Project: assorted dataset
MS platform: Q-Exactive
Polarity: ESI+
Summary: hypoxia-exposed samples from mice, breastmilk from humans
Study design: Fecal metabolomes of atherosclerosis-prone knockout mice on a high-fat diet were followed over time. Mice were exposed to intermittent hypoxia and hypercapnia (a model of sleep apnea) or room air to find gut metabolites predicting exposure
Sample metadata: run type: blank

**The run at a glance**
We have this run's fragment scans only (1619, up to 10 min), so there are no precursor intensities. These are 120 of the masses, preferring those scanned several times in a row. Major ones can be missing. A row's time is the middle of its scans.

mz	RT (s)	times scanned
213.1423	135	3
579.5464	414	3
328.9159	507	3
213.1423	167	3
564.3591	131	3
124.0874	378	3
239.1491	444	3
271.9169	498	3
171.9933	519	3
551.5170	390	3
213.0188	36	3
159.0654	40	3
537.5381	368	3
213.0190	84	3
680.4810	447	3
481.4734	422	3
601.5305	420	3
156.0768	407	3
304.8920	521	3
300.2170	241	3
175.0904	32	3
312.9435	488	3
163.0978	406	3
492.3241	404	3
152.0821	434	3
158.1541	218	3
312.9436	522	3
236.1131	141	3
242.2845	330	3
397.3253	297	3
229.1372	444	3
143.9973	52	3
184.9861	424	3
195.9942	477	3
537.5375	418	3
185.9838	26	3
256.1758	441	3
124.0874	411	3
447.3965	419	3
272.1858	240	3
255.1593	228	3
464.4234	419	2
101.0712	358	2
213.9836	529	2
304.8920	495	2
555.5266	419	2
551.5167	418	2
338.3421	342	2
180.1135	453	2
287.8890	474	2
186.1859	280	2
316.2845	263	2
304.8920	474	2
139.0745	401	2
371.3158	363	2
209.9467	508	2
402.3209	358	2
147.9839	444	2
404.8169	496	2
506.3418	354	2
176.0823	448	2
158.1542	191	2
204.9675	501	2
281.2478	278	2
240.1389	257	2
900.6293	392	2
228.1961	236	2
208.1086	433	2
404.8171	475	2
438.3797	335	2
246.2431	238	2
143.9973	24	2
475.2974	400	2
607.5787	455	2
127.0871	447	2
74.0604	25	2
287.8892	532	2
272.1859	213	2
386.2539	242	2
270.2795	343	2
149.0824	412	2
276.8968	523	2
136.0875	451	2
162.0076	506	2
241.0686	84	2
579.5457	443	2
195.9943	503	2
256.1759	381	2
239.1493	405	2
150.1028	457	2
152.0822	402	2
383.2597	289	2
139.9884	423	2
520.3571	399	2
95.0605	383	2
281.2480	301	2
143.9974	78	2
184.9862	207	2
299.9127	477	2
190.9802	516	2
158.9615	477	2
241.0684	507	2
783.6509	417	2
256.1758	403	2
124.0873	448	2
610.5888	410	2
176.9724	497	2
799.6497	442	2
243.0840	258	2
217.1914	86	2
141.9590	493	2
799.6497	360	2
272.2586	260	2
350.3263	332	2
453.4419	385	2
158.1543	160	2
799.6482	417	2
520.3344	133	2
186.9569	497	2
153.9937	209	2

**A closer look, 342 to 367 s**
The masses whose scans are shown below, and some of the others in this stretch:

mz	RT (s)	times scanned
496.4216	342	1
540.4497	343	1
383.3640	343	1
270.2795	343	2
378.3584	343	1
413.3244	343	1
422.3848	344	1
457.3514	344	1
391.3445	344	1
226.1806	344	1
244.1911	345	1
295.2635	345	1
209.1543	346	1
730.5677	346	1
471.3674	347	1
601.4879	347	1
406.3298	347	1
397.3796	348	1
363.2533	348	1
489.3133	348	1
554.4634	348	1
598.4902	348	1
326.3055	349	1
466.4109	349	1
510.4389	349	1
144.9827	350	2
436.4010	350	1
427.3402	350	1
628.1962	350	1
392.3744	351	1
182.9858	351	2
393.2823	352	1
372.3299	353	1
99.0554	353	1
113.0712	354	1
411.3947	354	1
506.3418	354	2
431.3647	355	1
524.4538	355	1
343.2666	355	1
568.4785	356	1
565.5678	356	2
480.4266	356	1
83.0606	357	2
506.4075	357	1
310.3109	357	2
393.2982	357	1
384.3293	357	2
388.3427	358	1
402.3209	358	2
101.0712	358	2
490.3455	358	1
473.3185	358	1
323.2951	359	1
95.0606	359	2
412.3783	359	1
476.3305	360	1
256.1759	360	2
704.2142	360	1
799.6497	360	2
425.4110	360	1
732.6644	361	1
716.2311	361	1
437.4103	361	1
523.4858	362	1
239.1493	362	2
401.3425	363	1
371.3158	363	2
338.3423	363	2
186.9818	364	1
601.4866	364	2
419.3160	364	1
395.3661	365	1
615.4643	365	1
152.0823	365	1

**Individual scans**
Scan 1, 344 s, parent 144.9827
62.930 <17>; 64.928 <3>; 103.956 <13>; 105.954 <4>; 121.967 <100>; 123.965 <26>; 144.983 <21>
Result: Likely inorganic or metal-containing ion. Estimated probability 0.80.

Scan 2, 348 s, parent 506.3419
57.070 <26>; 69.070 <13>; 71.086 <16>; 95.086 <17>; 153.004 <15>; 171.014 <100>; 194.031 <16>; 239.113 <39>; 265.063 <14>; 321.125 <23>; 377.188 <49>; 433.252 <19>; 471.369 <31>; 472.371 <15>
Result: Small ions: 95.086 C7H11+, 71.086 C5H11+, 69.070 C5H9+, 57.070 C4H9+.

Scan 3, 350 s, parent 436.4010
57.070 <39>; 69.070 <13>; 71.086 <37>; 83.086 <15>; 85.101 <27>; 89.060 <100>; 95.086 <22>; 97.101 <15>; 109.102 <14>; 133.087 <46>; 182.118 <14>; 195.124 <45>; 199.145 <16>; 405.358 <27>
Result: Likely formula C24H50O5 ([M+NH4]+, ion C24H54NO5+). Estimated probability 0.88. Likely class: Organooxygen compounds.
Assigned peaks:
57.070 C4H9+
69.070 C5H9+
71.086 C5H11+
83.086 C6H11+
85.101 C6H13+
95.086 C7H11+
97.101 C7H13+
109.102 C8H13+
195.124 C8H19O5+
405.358 C23H49O5+ (CH5N lost)
Candidates for C24H50O5 [M+NH4]+, with the chance of each:
2-[2-[2-(2-hexadecoxyethoxy)ethoxy]ethoxy]ethanol, CCCCCCCCCCCCCCCCOCCOCCOCCOCCO: 49%
other: 51%

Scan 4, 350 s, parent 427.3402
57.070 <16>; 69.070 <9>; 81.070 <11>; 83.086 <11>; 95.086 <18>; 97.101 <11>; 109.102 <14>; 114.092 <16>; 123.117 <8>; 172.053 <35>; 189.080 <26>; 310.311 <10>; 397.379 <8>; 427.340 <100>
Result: Best ion formula, uncertain: C23H48NaO5+. This ion alone may not settle the call.

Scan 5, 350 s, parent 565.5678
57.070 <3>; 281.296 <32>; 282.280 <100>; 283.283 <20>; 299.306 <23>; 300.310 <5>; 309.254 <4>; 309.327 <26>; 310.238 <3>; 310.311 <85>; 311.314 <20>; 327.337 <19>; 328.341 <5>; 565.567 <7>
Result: Likely N-[2-(hexadecanoylamino)ethyl]octadecanamide, CCCCCCCCCCCCCCCCCC(=O)NCCNC(=O)CCCCCCCCCCCCCCC or a close isomer (C36H72N2O2, [M+H]+). Estimated probability 0.73. Likely class: Fatty Acyls.
Assigned peaks:
281.296 C18H37N2+
282.280 C18H36NO+
299.306 C18H39N2O+
309.327 C20H41N2+
310.311 C20H40NO+
327.337 C20H43N2O+
565.567 precursor

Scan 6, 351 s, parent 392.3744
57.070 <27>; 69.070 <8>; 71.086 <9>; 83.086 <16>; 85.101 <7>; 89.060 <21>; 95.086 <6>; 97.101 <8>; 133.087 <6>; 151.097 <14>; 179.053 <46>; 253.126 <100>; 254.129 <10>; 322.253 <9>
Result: Small ions: 133.087 C6H13O3+, 97.101 C7H13+, 95.086 C7H11+, 89.060 C4H9O2+, 85.101 C6H13+, 83.086 C6H11+, 71.086 C5H11+, 69.070 C5H9+, 57.070 C4H9+. Often a marker: 89.060 (polyethylene glycol unit); isomers are possible.

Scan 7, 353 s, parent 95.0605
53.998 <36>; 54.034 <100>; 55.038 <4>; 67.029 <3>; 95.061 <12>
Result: The ion is C5H7N2+. Estimated probability 1.00.
Assigned peaks:
54.034 C3H4N+ (C2H3N lost)
95.061 precursor

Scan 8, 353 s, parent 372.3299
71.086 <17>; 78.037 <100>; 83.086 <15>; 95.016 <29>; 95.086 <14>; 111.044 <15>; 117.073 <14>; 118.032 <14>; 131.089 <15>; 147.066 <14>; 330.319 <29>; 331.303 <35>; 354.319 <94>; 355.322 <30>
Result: Mass differences fit H2O to 354.319, C2H2O to 330.319. Small ions: 95.086 C7H11+, 83.086 C6H11+, 71.086 C5H11+. Tentative formulas, best first: C22H46NOS+, score 0.23.

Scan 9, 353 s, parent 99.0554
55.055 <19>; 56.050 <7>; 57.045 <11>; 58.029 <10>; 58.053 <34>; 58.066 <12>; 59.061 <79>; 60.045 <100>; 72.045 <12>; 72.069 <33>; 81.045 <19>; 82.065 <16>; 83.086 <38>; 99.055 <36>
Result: Likely formula C4H6N2O ([M+H]+, ion C4H7N2O+). Estimated probability 0.73.
Assigned peaks:
56.050 C3H6N+ (HNCO lost)
57.045 C2H5N2+ (C2H2O lost)
58.029 C2H4NO+ (C2H3N lost)
60.045 C2H6NO+ (C2HN lost)
72.045 C3H6NO+ (HCN lost)
81.045 C4H5N2+ (H2O lost)
99.055 precursor

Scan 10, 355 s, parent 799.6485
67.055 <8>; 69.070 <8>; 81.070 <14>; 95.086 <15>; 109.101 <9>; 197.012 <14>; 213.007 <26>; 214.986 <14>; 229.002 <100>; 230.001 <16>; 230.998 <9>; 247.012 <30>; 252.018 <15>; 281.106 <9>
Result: Small ions: 109.101 C8H13+, 95.086 C7H11+, 81.070 C6H9+, 69.070 C5H9+, 67.055 C5H7+.

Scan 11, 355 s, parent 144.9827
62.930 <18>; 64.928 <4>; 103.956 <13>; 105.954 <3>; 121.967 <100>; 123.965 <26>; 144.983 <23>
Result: Likely inorganic or metal-containing ion. Estimated probability 0.80.

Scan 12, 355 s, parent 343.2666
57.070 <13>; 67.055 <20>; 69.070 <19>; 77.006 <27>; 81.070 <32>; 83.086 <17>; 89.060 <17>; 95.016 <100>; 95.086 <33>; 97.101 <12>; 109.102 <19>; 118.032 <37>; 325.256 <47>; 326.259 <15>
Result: Likely formula C20H38O2S ([M+H]+, ion C20H39O2S+). Estimated probability 0.72.
Assigned peaks:
57.070 C4H9+
67.055 C5H7+
69.070 C5H9+
77.006 C2H5OS+
81.070 C6H9+
83.086 C6H11+
95.016 C2H7O2S+
95.086 C7H11+
97.101 C7H13+
109.102 C8H13+
325.256 C20H37OS+ (H2O lost)
Candidates for C20H38O2S [M+H]+, with the chance of each:
CCCCCC=CCC=CCCCCCCCCS(=O)CCO (in silico): 18%
other: 82%

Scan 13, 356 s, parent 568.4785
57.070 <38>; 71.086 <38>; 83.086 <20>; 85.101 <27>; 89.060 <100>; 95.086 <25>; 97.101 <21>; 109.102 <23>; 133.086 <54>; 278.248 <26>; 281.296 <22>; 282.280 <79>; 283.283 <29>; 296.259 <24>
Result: Best ion formula, uncertain: C30H66NO8+. Estimated probability 0.58.
Assigned peaks:
57.070 C4H9+
71.086 C5H11+
83.086 C6H11+
85.101 C6H13+
95.086 C7H11+
97.101 C7H13+
109.102 C8H13+
278.248 C18H32NO+
282.280 C18H36NO+
296.259 C18H34NO2+

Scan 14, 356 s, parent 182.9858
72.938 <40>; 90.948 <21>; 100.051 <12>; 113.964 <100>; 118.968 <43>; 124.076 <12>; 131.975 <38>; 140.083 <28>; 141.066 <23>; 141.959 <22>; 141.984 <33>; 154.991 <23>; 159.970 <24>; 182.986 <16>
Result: Likely inorganic or metal-containing ion. Estimated probability 0.80.

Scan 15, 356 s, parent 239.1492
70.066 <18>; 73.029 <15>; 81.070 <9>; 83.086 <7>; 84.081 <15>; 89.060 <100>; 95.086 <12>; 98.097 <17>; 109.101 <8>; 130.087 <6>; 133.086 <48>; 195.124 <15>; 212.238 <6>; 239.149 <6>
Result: Small ions: 133.086 C6H13O3+, 130.087 C6H12NO2+, 98.097 C6H12N+, 89.060 C4H9O2+, 84.081 C5H10N+, 70.066 C4H8N+. Often a marker: 133.086 (polyethylene glycol unit), 89.060 (polyethylene glycol unit), 70.066 (proline immonium); isomers are possible.

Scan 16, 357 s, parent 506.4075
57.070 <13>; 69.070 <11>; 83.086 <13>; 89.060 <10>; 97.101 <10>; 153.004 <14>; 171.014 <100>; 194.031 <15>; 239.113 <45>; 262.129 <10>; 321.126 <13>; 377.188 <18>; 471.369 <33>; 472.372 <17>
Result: Mass differences fit H2O + NH3 to 471.369. Small ions: 97.101 C7H13+, 89.060 C4H9O2+, 83.086 C6H11+, 69.070 C5H9+, 57.070 C4H9+.

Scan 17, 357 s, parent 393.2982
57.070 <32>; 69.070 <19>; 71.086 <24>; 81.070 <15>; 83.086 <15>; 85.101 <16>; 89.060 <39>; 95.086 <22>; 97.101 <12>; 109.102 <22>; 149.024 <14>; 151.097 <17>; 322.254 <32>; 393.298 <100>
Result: Small ions: 109.102 C8H13+, 97.101 C7H13+, 95.086 C7H11+, 89.060 C4H9O2+, 85.101 C6H13+, 83.086 C6H11+, 81.070 C6H9+, 71.086 C5H11+, 69.070 C5H9+, 57.070 C4H9+. Often a marker: 89.060 (polyethylene glycol unit); isomers are possible.

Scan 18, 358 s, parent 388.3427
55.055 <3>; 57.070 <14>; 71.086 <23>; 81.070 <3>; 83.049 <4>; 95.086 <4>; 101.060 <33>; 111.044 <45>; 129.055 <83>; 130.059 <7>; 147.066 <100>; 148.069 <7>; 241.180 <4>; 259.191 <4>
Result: Best structure, with high confidence: Di(2-ethylhexyl) adipate, CCCCC(CC)COC(=O)CCCCC(=O)OCC(CC)CCCC (C22H42O4, [M+NH4]+). Estimated probability 0.92. Likely class: Fatty Acyls.
Assigned peaks:
57.070 C4H9+ (piece *CCCC)
71.086 C5H11+
83.049 C5H7O+
95.086 C7H11+
101.060 C5H9O2+
111.044 C6H7O2+
129.055 C6H9O3+
147.066 C6H11O4+
259.191 C14H27O4+ (piece *OC(=O)CCCCC(=O)OCC(CC)CCCC)
Candidates for C22H42O4 [M+NH4]+, with the chance of each:
Di(2-ethylhexyl) adipate, CCCCC(CC)COC(=O)CCCCC(=O)OCC(CC)CCCC: 92%
other: 8%

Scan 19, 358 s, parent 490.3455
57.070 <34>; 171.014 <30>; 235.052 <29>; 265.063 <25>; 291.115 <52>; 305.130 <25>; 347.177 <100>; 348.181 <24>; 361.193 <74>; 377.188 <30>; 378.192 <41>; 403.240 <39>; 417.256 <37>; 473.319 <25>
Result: Best ion formula, uncertain: C29H49NO3P+. Estimated probability 0.77. Likely class: Benzene and substituted derivatives. This scan alone may not settle the call.
Assigned peaks:
57.070 C4H9+
235.052 C12H12O3P+
291.115 C16H20O3P+
305.130 C17H22O3P+
347.177 C20H28O3P+
361.193 C21H30O3P+
403.240 C24H36O3P+ (C5H13N lost)
417.256 C25H38O3P+ (C4H11N lost)
473.319 C29H46O3P+ (NH3 lost)
Candidates for C29H45O3P [M+NH4]+, with the chance of each:
bis(2,4-ditert-butylphenyl) methyl phosphite, COP(Oc1ccc(C(C)(C)C)cc1C(C)(C)C)Oc1ccc(C(C)(C)C)cc1C(C)(C)C: 29%
CC(C)(C)c1ccc(OP(C)(=O)Oc2ccc(C(C)(C)C)cc2C(C)(C)C)c(C(C)(C)C)c1: 8%
other: 63%

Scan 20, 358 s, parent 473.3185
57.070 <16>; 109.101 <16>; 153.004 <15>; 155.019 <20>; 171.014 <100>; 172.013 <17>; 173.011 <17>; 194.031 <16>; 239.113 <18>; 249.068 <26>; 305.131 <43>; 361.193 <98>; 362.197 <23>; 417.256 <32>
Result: Likely formula C29H45O3P ([M+H]+, ion C29H46O3P+). Estimated probability 0.87. Likely class: Benzene and substituted derivatives. This scan alone may not settle the call.
Assigned peaks:
57.070 C4H9+
109.101 C8H13+
249.068 C13H14O3P+
305.131 C17H22O3P+
361.193 C21H30O3P+
417.256 C25H38O3P+ (C4H8 lost)
Candidates for C29H45O3P [M+H]+, with the chance of each:
CC(C)(C)c1ccc(OP(C)(=O)Oc2ccc(C(C)(C)C)cc2C(C)(C)C)c(C(C)(C)C)c1: 22%
bis(2,4-ditert-butylphenyl) methyl phosphite, COP(Oc1ccc(C(C)(C)C)cc1C(C)(C)C)Oc1ccc(C(C)(C)C)cc1C(C)(C)C: 12%
Cc1cc(C(C)(C)C)c(OP(O)Oc2ccc(C(C)(C)C)cc2C(C)(C)C)c(C(C)(C)C)c1: 10%
other: 56%

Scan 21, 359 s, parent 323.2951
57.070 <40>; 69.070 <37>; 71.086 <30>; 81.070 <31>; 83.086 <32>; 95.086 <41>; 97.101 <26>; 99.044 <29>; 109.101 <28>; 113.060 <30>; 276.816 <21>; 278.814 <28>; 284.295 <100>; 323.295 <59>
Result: The ion is C21H39O2+. Estimated probability 0.95.
Assigned peaks:
57.070 C4H9+
69.070 C5H9+
71.086 C5H11+
81.070 C6H9+
83.086 C6H11+
95.086 C7H11+
97.101 C7H13+
99.044 C5H7O2+
109.101 C8H13+
113.060 C6H9O2+
323.295 precursor

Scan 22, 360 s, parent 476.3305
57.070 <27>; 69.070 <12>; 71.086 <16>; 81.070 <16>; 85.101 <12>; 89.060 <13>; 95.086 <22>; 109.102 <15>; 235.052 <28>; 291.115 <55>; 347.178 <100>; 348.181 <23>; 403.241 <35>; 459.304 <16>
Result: Best ion formula, uncertain: C28H47NO3P+. Estimated probability 0.51.
Assigned peaks:
57.070 C4H9+
69.070 C5H9+
71.086 C5H11+
81.070 C6H9+
85.101 C6H13+
95.086 C7H11+
109.102 C8H13+
235.052 C12H12O3P+
291.115 C16H20O3P+
347.178 C20H28O3P+
403.241 C24H36O3P+ (C4H11N lost)
459.304 C28H44O3P+ (NH3 lost)

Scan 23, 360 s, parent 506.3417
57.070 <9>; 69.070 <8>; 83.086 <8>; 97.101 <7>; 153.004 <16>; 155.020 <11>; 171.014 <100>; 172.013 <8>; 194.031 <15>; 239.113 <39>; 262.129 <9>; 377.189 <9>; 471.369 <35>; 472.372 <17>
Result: Small ions: 97.101 C7H13+, 83.086 C6H11+, 69.070 C5H9+, 57.070 C4H9+.

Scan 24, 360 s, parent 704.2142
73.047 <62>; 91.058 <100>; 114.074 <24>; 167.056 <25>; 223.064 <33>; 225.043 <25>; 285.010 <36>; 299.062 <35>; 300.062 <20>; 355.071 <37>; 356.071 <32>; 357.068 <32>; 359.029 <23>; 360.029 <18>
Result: Likely siloxane background ion. Estimated probability 0.95.

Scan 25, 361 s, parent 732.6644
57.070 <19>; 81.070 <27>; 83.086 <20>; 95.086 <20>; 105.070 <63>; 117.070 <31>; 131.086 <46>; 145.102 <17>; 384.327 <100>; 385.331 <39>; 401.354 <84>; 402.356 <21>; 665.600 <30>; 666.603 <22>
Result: Small ions: 145.102 C11H13+, 131.086 C10H11+, 117.070 C9H9+, 105.070 C8H9+, 95.086 C7H11+, 83.086 C6H11+, 81.070 C6H9+, 57.070 C4H9+.

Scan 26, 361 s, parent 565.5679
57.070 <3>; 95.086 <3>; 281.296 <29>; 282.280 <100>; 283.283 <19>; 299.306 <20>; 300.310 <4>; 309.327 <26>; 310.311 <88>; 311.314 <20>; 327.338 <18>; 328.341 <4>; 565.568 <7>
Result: Likely N-[2-(hexadecanoylamino)ethyl]octadecanamide, CCCCCCCCCCCCCCCCCC(=O)NCCNC(=O)CCCCCCCCCCCCCCC or a close isomer (C36H72N2O2, [M+H]+). Estimated probability 0.73. Likely class: Fatty Acyls.
Assigned peaks:
281.296 C18H37N2+
282.280 C18H36NO+
299.306 C18H39N2O+
309.327 C20H41N2+
310.311 C20H40NO+
327.338 C20H43N2O+
565.568 precursor

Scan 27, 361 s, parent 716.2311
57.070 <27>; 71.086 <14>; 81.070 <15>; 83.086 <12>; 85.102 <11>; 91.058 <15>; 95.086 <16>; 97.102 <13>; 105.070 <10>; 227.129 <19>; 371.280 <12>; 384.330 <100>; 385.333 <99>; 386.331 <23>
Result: Small ions: 105.070 C8H9+, 97.102 C7H13+, 95.086 C7H11+, 85.102 C6H13+, 83.086 C6H11+, 81.070 C6H9+, 71.086 C5H11+, 57.070 C4H9+. Tentative formulas, best first: C24H46NO21S+, score 0.50; C23H47N3O18PS+, score 0.50.

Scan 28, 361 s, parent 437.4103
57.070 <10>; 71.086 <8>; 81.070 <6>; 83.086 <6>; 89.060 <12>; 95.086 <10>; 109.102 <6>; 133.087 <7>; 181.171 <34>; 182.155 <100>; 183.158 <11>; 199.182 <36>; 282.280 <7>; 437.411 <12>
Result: Small ions: 133.087 C6H13O3+, 109.102 C8H13+, 95.086 C7H11+, 89.060 C4H9O2+, 83.086 C6H11+, 81.070 C6H9+, 71.086 C5H11+, 57.070 C4H9+. Tentative formulas, best first: C27H53N2O2+, score 0.44.

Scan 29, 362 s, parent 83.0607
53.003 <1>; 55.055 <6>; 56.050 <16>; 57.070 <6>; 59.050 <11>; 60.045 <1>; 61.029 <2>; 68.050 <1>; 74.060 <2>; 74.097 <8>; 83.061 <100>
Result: Tentatively Fomepizole, Cc1cn[nH]c1 (C4H6N2, [M+H]+).

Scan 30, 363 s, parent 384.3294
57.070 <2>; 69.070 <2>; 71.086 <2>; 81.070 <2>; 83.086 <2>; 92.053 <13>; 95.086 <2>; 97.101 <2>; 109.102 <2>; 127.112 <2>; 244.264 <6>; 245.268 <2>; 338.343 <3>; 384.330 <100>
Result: Tentative formulas, best first: C23H46NOS+, score 0.56. The first would be C23H45NOS as [M+H]+. If C23H46NOS+: assigned product ions: 338.343 C22H44NO+, 244.264 C15H34NO+, 127.112 C8H15O+, 109.102 C8H13+, 97.101 C7H13+, 95.086 C7H11+, 92.053 C3H10NS+, 83.086 C6H11+, 81.070 C6H9+, 71.086 C5H11+, 69.070 C5H9+, 57.070 C4H9+.

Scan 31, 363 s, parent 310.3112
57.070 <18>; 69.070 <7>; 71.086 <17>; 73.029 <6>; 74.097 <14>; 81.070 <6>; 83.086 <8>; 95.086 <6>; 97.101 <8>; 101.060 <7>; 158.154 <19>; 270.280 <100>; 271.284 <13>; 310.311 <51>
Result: The ion is C20H40NO+. May be an in-source fragment. Estimated probability 1.00.
Assigned peaks:
57.070 C4H9+
69.070 C5H9+
71.086 C5H11+
74.097 C4H12N+
81.070 C6H9+
83.086 C6H11+
95.086 C7H11+
97.101 C7H13+
158.154 C9H20NO+
270.280 C17H36NO+ (C3H4 lost)
310.311 precursor

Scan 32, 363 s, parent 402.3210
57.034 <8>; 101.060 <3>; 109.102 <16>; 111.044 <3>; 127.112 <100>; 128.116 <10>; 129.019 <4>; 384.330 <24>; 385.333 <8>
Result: Likely formula C22H40O5 ([M+NH4]+, ion C22H44NO5+). Estimated probability 0.81.
Assigned peaks:
57.034 C3H5O+
109.102 C8H13+
127.112 C8H15O+

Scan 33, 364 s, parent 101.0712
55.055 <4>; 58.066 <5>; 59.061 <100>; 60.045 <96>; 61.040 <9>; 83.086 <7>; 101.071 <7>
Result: Best ion formula, uncertain: C4H9N2O+. Estimated probability 0.88.
Assigned peaks:
58.066 C3H8N+ (HNCO lost)
59.061 C2H7N2+ (C2H2O lost)
60.045 C2H6NO+ (C2H3N lost)
101.071 precursor

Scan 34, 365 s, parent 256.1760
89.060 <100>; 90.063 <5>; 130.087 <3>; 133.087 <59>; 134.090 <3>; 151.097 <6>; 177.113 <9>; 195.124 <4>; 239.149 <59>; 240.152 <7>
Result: Best structure, with high confidence: pentaethylene glycol, OCCOCCOCCOCCOCCO (C10H22O6, [M+NH4]+). Estimated probability 0.91.
Assigned peaks:
89.060 C4H9O2+ (piece *CCOCCO)
133.087 C6H13O3+ (piece *CCOCCOCCO)
151.097 C6H15O4+ (piece *OCCOCCOCCO)
177.113 C8H17O4+ (piece *CCOCCOCCOCCO)
239.149 C10H23O6+ (NH3 lost)
Candidates for C10H22O6 [M+NH4]+, with the chance of each:
pentaethylene glycol, OCCOCCOCCOCCOCCO: 91%
other: 9%

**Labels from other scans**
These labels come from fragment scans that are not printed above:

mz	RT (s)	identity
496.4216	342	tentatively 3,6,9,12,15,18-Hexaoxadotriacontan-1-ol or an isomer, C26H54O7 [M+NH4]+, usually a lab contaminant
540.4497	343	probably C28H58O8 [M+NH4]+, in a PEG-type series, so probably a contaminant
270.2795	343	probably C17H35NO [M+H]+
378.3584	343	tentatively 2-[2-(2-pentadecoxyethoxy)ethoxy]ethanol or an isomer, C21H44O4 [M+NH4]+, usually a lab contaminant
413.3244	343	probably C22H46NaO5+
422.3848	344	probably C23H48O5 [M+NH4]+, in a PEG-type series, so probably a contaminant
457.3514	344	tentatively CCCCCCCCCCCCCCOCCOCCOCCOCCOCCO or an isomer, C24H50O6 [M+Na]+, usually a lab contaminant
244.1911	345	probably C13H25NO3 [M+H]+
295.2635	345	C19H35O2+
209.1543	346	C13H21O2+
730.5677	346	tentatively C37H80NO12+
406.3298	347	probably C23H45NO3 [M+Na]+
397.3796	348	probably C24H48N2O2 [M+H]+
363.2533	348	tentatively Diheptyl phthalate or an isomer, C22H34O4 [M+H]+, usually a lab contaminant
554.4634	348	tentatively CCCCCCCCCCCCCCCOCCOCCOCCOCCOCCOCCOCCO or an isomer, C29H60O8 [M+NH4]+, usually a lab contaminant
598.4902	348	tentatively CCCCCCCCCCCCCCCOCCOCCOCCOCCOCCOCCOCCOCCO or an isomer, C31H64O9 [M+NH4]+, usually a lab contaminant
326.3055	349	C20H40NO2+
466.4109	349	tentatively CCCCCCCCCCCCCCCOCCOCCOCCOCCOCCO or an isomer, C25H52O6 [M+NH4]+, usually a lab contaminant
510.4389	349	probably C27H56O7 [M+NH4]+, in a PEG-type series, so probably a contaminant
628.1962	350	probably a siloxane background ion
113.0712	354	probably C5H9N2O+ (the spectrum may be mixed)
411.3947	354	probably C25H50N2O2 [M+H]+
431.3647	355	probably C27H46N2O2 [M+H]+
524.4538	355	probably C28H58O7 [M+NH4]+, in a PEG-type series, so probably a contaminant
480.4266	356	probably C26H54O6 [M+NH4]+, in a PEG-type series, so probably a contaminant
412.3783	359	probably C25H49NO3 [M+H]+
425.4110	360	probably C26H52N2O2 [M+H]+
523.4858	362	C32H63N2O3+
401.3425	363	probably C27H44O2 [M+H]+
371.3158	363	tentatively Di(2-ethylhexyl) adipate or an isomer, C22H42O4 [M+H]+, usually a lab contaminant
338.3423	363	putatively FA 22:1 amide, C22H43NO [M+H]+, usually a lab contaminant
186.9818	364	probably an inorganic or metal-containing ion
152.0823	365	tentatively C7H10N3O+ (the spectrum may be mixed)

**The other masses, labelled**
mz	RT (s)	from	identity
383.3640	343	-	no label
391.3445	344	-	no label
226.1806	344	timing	probably [M+H-H2O]+ of the molecule that gives 244.1911 (C13H25NO3)
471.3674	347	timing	probably [M+Na]+ of the molecule that gives 466.4109 (tentatively CCCCCCCCCCCCCCCOCCOCCOCCOCCOCCO or an isomer), usually a lab contaminant
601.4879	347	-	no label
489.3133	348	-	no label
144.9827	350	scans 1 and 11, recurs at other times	probably an inorganic or metal-containing ion (perhaps background, or a peak's tail)
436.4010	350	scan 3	probably C24H50O5 [M+NH4]+, in a PEG-type series, so probably a contaminant
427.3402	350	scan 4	tentatively C23H48NaO5+
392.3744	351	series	likely a PEG-type polymer or detergent, one of a series 44.026 Da apart in neutral mass
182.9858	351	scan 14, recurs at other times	probably an inorganic or metal-containing ion (perhaps background, or a peak's tail)
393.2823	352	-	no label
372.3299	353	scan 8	no label
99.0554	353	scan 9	probably C4H6N2O [M+H]+
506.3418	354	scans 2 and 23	no label
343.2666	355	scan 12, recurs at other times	probably C20H38O2S [M+H]+ (perhaps background, or a peak's tail)
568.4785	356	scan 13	tentatively C30H66NO8+, in a PEG-type series, so probably a contaminant
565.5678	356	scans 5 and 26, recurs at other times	likely N-[2-(hexadecanoylamino)ethyl]octadecanamide or an isomer, C36H72N2O2 [M+H]+, usually a lab contaminant (perhaps background, or a peak's tail)
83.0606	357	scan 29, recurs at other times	tentatively Fomepizole, C4H6N2 [M+H]+ (perhaps background, or a peak's tail)
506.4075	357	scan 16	no label
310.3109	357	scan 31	C20H40NO+
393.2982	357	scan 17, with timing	probably [M+Na]+ of the molecule that gives 388.3427 (Di(2-ethylhexyl) adipate), usually a lab contaminant
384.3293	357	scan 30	no label
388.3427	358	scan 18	Di(2-ethylhexyl) adipate, C22H42O4 [M+NH4]+, usually a lab contaminant
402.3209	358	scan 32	probably C22H40O5 [M+NH4]+
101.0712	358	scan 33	tentatively C4H9N2O+
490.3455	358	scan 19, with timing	probably [M+NH4]+ of the molecule that gives 473.3185 (C29H45O3P)
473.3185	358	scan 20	probably C29H45O3P [M+H]+
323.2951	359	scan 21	C21H39O2+
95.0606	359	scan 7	C5H7N2+
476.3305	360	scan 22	tentatively C28H47NO3P+
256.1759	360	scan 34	pentaethylene glycol, C10H22O6 [M+NH4]+, usually a lab contaminant
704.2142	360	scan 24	probably a siloxane background ion
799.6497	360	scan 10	no label
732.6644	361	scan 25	no label
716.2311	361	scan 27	no label
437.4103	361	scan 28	no label
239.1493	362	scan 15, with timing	probably [M+H]+ of the molecule that gives 256.1759 (pentaethylene glycol), usually a lab contaminant
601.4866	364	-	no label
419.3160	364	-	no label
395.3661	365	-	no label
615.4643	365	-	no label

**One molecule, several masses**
- At 345 s, 2 masses probably come from one molecule, C13H25NO3: 244.1911 [M+H]+ and 226.1806 [M+H-H2O]+.
- At 349 s, 2 masses probably come from one molecule, tentatively CCCCCCCCCCCCCCCOCCOCCOCCOCCOCCO or an isomer (C25H52O6), usually a lab contaminant: 466.4109 [M+NH4]+ and 471.3674 [M+Na]+.
- At 358 s, 2 masses probably come from one molecule, Di(2-ethylhexyl) adipate (C22H42O4), usually a lab contaminant: 388.3427 [M+NH4]+ and 393.2982 [M+Na]+.
- At 358 s, 2 masses probably come from one molecule, C29H45O3P: 473.3185 [M+H]+ and 490.3455 [M+NH4]+.
- At 360 s, 2 masses probably come from one molecule, pentaethylene glycol (C10H22O6), usually a lab contaminant: 256.1759 [M+NH4]+ and 239.1493 [M+H]+.